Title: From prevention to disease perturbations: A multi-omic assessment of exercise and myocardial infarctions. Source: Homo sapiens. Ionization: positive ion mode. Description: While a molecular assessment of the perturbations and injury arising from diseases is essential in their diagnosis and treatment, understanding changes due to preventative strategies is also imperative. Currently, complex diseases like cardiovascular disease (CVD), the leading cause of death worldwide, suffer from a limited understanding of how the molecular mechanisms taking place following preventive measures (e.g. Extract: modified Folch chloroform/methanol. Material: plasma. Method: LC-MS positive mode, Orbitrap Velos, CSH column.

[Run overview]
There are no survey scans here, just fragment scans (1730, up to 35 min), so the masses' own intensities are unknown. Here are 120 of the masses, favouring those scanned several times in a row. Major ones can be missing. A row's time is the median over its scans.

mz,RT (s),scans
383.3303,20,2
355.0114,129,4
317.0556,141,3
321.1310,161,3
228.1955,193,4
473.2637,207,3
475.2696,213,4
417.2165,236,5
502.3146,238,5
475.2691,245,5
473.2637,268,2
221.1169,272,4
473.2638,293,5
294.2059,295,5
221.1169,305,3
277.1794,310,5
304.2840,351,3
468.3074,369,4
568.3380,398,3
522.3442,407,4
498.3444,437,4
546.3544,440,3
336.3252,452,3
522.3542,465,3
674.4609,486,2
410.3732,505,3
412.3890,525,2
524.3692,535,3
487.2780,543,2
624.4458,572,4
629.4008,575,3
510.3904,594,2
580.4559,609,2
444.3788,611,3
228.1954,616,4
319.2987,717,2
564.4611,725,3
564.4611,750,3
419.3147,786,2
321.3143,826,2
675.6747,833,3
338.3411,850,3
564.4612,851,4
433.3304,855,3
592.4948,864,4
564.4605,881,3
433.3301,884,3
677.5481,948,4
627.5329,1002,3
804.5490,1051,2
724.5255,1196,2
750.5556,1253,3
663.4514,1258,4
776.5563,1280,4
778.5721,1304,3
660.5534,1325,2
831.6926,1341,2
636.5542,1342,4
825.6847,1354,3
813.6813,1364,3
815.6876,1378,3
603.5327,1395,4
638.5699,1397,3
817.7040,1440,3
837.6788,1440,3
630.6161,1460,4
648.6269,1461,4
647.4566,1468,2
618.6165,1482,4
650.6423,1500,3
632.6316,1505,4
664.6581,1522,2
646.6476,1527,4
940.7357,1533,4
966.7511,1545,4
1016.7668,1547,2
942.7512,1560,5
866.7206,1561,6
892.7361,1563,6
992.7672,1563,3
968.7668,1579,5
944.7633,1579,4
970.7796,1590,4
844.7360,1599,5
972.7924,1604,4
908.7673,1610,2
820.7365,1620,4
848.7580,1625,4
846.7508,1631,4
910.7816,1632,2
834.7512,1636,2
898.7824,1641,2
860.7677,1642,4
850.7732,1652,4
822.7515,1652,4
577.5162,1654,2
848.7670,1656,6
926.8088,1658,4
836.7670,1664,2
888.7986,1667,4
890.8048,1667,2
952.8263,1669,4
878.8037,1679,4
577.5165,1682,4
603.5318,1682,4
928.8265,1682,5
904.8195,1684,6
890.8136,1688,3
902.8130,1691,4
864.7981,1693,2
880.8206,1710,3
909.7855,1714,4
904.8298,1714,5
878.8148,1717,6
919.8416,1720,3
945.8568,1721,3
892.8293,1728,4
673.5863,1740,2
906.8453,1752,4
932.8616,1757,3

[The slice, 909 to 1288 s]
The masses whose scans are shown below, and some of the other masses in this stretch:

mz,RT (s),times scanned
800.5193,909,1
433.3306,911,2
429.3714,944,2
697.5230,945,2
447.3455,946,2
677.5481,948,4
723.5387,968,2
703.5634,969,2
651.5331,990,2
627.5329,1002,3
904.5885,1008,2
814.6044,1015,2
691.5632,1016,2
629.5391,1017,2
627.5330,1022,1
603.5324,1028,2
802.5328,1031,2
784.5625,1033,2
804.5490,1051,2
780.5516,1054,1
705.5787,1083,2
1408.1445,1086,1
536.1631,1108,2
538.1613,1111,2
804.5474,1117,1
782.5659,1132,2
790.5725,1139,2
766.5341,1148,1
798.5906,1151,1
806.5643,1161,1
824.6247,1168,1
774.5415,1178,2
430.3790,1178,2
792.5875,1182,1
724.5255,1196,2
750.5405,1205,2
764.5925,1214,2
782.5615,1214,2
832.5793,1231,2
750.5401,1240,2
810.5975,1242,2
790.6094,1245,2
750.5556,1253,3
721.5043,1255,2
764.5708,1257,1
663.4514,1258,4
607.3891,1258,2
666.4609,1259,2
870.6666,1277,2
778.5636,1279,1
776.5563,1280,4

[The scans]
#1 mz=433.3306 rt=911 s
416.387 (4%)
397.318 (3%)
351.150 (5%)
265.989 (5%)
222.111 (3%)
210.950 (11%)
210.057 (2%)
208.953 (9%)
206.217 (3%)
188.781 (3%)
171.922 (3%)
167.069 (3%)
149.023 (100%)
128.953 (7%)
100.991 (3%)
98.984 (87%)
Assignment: Best ion formula, uncertain: C27H45O4+.
Peak assignments:
- 149.023 C8H5O3+
Structure candidates for C27H44O4 [M+H]+, most likely first:
- 0.16 2-O-decyl 1-O-nonyl benzene-1,2-dicarboxylate, CCCCCCCCCCOC(=O)c1ccccc1C(=O)OCCCCCCCCC
- 0.84 other

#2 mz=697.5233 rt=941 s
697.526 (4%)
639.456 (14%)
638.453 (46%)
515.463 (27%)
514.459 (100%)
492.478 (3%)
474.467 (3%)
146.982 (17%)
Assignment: Lipid SM 32:1;O2 (C37H75N2O6P, [M+Na]+); chains and positions are not fixed.
Peak assignments:
- 146.982 C2H5NaO4P+
- 638.453 C34H66NNaO6P+ (C3H9N lost)
- 697.526 precursor

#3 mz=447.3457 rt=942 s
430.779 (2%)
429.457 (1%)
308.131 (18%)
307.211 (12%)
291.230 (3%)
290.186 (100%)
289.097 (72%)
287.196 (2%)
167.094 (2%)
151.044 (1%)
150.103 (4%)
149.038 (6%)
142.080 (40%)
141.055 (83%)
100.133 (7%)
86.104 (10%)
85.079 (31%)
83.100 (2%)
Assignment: Best ion formula, uncertain: C28H47O4+. This scan alone may not settle the call.
Peak assignments:
- 141.055 C7H9O3+
- 290.186 C18H26O3+•

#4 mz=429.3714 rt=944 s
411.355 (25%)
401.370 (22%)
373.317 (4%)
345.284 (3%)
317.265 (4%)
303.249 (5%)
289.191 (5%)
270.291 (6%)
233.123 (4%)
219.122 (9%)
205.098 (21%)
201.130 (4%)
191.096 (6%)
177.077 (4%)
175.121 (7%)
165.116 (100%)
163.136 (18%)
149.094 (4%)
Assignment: The ion is C29H49O2+. This scan alone may not settle the call. Much of the strong signal is not assigned to this ion.

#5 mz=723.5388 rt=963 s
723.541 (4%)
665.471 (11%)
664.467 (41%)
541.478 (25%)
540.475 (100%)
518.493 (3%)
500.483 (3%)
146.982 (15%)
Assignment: Lipid SM 34:2;O2 (C39H77N2O6P, [M+Na]+); chains and positions are not fixed.
Peak assignments:
- 146.982 C2H5NaO4P+
- 664.467 C36H68NNaO6P+ (C3H9N lost)
- 723.541 precursor

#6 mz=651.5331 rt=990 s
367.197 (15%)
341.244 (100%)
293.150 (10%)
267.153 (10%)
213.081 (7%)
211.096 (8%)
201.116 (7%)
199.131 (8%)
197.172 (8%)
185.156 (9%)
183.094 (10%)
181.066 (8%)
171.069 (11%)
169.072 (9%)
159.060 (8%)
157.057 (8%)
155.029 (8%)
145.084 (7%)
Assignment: The ion is C43H71O4+. This scan alone may not settle the call. Much of the strong signal is not assigned to this ion.

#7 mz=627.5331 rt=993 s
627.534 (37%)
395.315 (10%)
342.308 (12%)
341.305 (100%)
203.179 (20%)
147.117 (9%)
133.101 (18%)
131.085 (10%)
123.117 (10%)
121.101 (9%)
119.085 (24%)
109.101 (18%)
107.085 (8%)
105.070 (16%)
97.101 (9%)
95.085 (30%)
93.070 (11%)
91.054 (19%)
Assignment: Best ion formula, uncertain: C41H71O4+.
Peak assignments:
- 91.054 C7H7+
- 93.070 C7H9+
- 95.085 C7H11+
- 97.101 C7H13+
- 105.070 C8H9+
- 107.085 C8H11+
- 109.101 C8H13+
- 119.085 C9H11+
- 121.101 C9H13+
- 123.117 C9H15+
- 131.085 C10H11+
- 133.101 C10H13+
- 147.117 C11H15+
- 203.179 C15H23+
- 341.305 C21H41O3+
- 395.315 C24H43O4+
- 627.534 precursor

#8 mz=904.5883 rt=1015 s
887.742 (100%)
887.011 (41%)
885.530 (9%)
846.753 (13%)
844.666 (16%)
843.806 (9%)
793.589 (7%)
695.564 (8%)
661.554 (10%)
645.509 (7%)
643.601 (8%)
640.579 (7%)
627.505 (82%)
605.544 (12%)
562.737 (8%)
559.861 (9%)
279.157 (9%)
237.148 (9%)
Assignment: Best ion formula, uncertain: C47H87NO13P+. This scan alone may not settle the call. Much of the strong signal is not assigned to this ion.

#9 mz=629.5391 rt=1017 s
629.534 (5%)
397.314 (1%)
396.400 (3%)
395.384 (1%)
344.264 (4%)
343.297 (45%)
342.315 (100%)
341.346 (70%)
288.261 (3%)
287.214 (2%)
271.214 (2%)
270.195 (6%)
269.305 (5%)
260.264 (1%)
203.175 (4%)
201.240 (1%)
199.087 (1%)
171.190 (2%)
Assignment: Best ion formula, uncertain: C41H71O4+. The selected precursor is its M+2 isotope peak.

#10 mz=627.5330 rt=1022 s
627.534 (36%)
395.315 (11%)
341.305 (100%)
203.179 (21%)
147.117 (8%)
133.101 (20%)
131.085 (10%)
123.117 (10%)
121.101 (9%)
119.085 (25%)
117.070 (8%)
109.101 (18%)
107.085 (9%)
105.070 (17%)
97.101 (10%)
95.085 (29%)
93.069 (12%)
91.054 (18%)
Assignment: Best ion formula, uncertain: C41H71O4+.
Peak assignments:
- 91.054 C7H7+
- 93.069 C7H9+
- 95.085 C7H11+
- 97.101 C7H13+
- 105.070 C8H9+
- 107.085 C8H11+
- 109.101 C8H13+
- 117.070 C9H9+
- 119.085 C9H11+
- 121.101 C9H13+
- 123.117 C9H15+
- 131.085 C10H11+
- 133.101 C10H13+
- 147.117 C11H15+
- 203.179 C15H23+
- 341.305 C21H41O3+
- 395.315 C24H43O4+
- 627.534 precursor

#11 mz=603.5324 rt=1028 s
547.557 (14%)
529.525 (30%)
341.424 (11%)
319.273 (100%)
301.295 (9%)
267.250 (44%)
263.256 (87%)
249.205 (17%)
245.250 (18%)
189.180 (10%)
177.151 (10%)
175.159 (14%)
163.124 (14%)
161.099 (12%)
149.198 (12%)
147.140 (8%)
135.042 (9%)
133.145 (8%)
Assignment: Best ion formula, uncertain: C39H71O4+. Much of the strong signal is not assigned to this ion.

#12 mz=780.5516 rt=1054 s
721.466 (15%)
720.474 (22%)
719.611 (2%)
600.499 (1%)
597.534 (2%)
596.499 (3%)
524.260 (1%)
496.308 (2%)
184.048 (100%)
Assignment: Best ion formula, uncertain: C44H79NO8P+.

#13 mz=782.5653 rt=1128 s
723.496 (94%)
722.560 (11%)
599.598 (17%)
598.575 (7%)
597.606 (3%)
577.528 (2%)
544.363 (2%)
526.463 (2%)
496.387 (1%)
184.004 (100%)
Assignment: Tentatively the lipid PC O-34:2;O (C42H82NO8P, [M+Na]+).
Peak assignments:
- 598.575 C37H76NO4+ (C5H6NaO4P lost)
- 599.598 C38H79O4+ (C4H3NNaO4P lost)

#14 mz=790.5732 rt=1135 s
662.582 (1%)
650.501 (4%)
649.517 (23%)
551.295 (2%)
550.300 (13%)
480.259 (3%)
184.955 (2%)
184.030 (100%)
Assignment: Best ion formula, uncertain: C46H81NO7P+. This scan alone may not settle the call.

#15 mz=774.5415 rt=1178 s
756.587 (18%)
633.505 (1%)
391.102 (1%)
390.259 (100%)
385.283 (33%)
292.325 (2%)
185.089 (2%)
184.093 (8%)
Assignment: Best ion formula, uncertain: C45H77NO7P+. This scan alone may not settle the call.

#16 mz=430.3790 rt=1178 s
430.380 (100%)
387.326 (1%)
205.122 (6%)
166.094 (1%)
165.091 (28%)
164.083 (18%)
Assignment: Low-mass fragments fit 165.091 C10H13O2+. Formula candidates: C25H53NO2P+, score 0.09.

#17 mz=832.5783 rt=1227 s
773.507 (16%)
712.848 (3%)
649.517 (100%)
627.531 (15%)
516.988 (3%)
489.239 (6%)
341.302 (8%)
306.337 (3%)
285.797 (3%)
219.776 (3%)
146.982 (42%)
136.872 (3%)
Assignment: Tentatively the lipid PC 38:4 (C46H84NO8P, [M+Na]+).
Peak assignments:
- 146.982 C2H5NaO4P+
- 489.239 C25H39NaO6P+
- 773.507 C43H75NaO8P+ (C3H9N lost)

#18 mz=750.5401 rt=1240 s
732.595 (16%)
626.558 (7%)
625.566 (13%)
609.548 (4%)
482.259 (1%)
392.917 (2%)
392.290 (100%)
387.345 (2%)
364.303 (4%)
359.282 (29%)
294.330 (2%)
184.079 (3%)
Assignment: Best ion formula, uncertain: C43H77NO7P+.

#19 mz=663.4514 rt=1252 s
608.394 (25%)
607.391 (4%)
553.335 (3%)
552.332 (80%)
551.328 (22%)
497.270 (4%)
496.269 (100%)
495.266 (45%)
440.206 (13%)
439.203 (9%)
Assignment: [M+H]+ of C42H63O4P, probably Tris(2,4-di-tert-butylphenyl)phosphate, CC(C)(C)c1ccc(OP(=O)(Oc2ccc(C(C)(C)C)cc2C(C)(C)C)Oc2ccc(C(C)(C)C)cc2C(C)(C)C)c(C(C)(C)C)c1.

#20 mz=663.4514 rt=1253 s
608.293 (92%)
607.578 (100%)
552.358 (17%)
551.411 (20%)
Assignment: The ion is C42H64O4P+. This scan alone may not settle the call. Much of the strong signal is not assigned to this ion.

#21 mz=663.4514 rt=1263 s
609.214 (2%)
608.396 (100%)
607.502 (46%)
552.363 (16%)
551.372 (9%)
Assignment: The ion is C42H64O4P+. This scan alone may not settle the call.

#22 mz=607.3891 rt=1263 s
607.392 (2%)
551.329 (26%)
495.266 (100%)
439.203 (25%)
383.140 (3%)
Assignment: C38H56O4P+; most likely C38H55O4P as [M+H]+. No structure assigned.
Peak assignments:
- 439.203 C26H32O4P+ (C12H24 lost)
- 495.266 C30H40O4P+ (C8H16 lost)
- 551.329 C34H48O4P+ (C4H8 lost)
- 607.392 precursor
Structure candidates for C38H55O4P [M+H]+, most likely first:
- 0.16 CC(C)(C)c1ccc(OP(=O)(Oc2ccc(C(C)(C)C)cc2C(C)(C)C)Oc2ccc(C(C)(C)C)cc2C(C)(C)C)cc1 (in silico)
- 0.04 (2-tert-butylphenyl) bis(2,4-ditert-butylphenyl) phosphate, CC(C)(C)c1ccc(OP(=O)(Oc2ccccc2C(C)(C)C)Oc2ccc(C(C)(C)C)cc2C(C)(C)C)c(C(C)(C)C)c1
- 0.80 other

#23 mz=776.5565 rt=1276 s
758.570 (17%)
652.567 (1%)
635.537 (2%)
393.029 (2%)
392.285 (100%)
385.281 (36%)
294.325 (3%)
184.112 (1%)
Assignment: Best ion formula, uncertain: C45H79NO7P+.

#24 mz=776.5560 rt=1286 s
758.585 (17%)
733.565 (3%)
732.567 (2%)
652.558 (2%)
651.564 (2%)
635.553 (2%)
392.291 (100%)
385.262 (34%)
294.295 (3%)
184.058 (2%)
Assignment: Best ion formula, uncertain: C45H79NO7P+. This scan alone may not settle the call.
Peak assignments:
- 385.262 C24H35NO3+•
- 392.291 C20H43NO4P+

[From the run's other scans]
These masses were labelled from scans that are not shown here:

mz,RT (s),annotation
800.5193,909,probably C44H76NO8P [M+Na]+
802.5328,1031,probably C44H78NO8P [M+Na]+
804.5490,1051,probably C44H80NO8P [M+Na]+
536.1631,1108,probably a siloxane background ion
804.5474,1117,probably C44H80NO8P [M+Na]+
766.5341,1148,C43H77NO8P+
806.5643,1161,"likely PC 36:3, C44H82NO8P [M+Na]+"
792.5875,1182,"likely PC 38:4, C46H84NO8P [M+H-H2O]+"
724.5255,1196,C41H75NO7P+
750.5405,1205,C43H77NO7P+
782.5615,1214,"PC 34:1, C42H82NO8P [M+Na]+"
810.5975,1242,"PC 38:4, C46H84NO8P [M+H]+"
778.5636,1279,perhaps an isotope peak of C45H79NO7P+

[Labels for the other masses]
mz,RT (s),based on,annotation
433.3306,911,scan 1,tentatively C27H45O4+
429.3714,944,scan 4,probably C29H49O2+ (the spectrum may be mixed)
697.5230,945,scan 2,"SM 32:1;O2, C37H75N2O6P [M+Na]+"
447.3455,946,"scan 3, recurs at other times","tentatively C28H47O4+ (perhaps background, or a peak's tail)"
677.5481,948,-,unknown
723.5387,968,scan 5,"SM 34:2;O2, C39H77N2O6P [M+Na]+"
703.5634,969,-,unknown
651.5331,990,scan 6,probably C43H71O4+ (the spectrum may be mixed)
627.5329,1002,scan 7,tentatively C41H71O4+
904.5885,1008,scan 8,tentatively C47H87NO13P+ (the spectrum may be mixed)
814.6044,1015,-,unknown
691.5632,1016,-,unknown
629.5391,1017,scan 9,perhaps an isotope peak of C41H71O4+
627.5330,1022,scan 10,tentatively C41H71O4+
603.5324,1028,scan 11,tentatively C39H71O4+ (the spectrum may be mixed)
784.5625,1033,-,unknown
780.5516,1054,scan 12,tentatively C44H79NO8P+
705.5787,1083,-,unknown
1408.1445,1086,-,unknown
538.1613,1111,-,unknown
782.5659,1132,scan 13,"tentatively PC O-34:2;O, C42H82NO8P [M+Na]+"
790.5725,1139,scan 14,tentatively C46H81NO7P+
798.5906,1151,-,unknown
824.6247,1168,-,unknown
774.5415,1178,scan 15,tentatively C45H77NO7P+
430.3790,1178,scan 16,unknown
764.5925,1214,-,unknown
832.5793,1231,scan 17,"tentatively PC 38:4, C46H84NO8P [M+Na]+"
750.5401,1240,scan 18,tentatively C43H77NO7P+
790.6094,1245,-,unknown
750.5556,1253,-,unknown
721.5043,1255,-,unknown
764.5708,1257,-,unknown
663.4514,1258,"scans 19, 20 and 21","likely Tris(2,4-di-tert-butylphenyl)phosphate, C42H63O4P [M+H]+, usually a lab contaminant"
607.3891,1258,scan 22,probably C38H55O4P [M+H]+
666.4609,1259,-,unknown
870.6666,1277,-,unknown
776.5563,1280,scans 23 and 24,tentatively C45H79NO7P+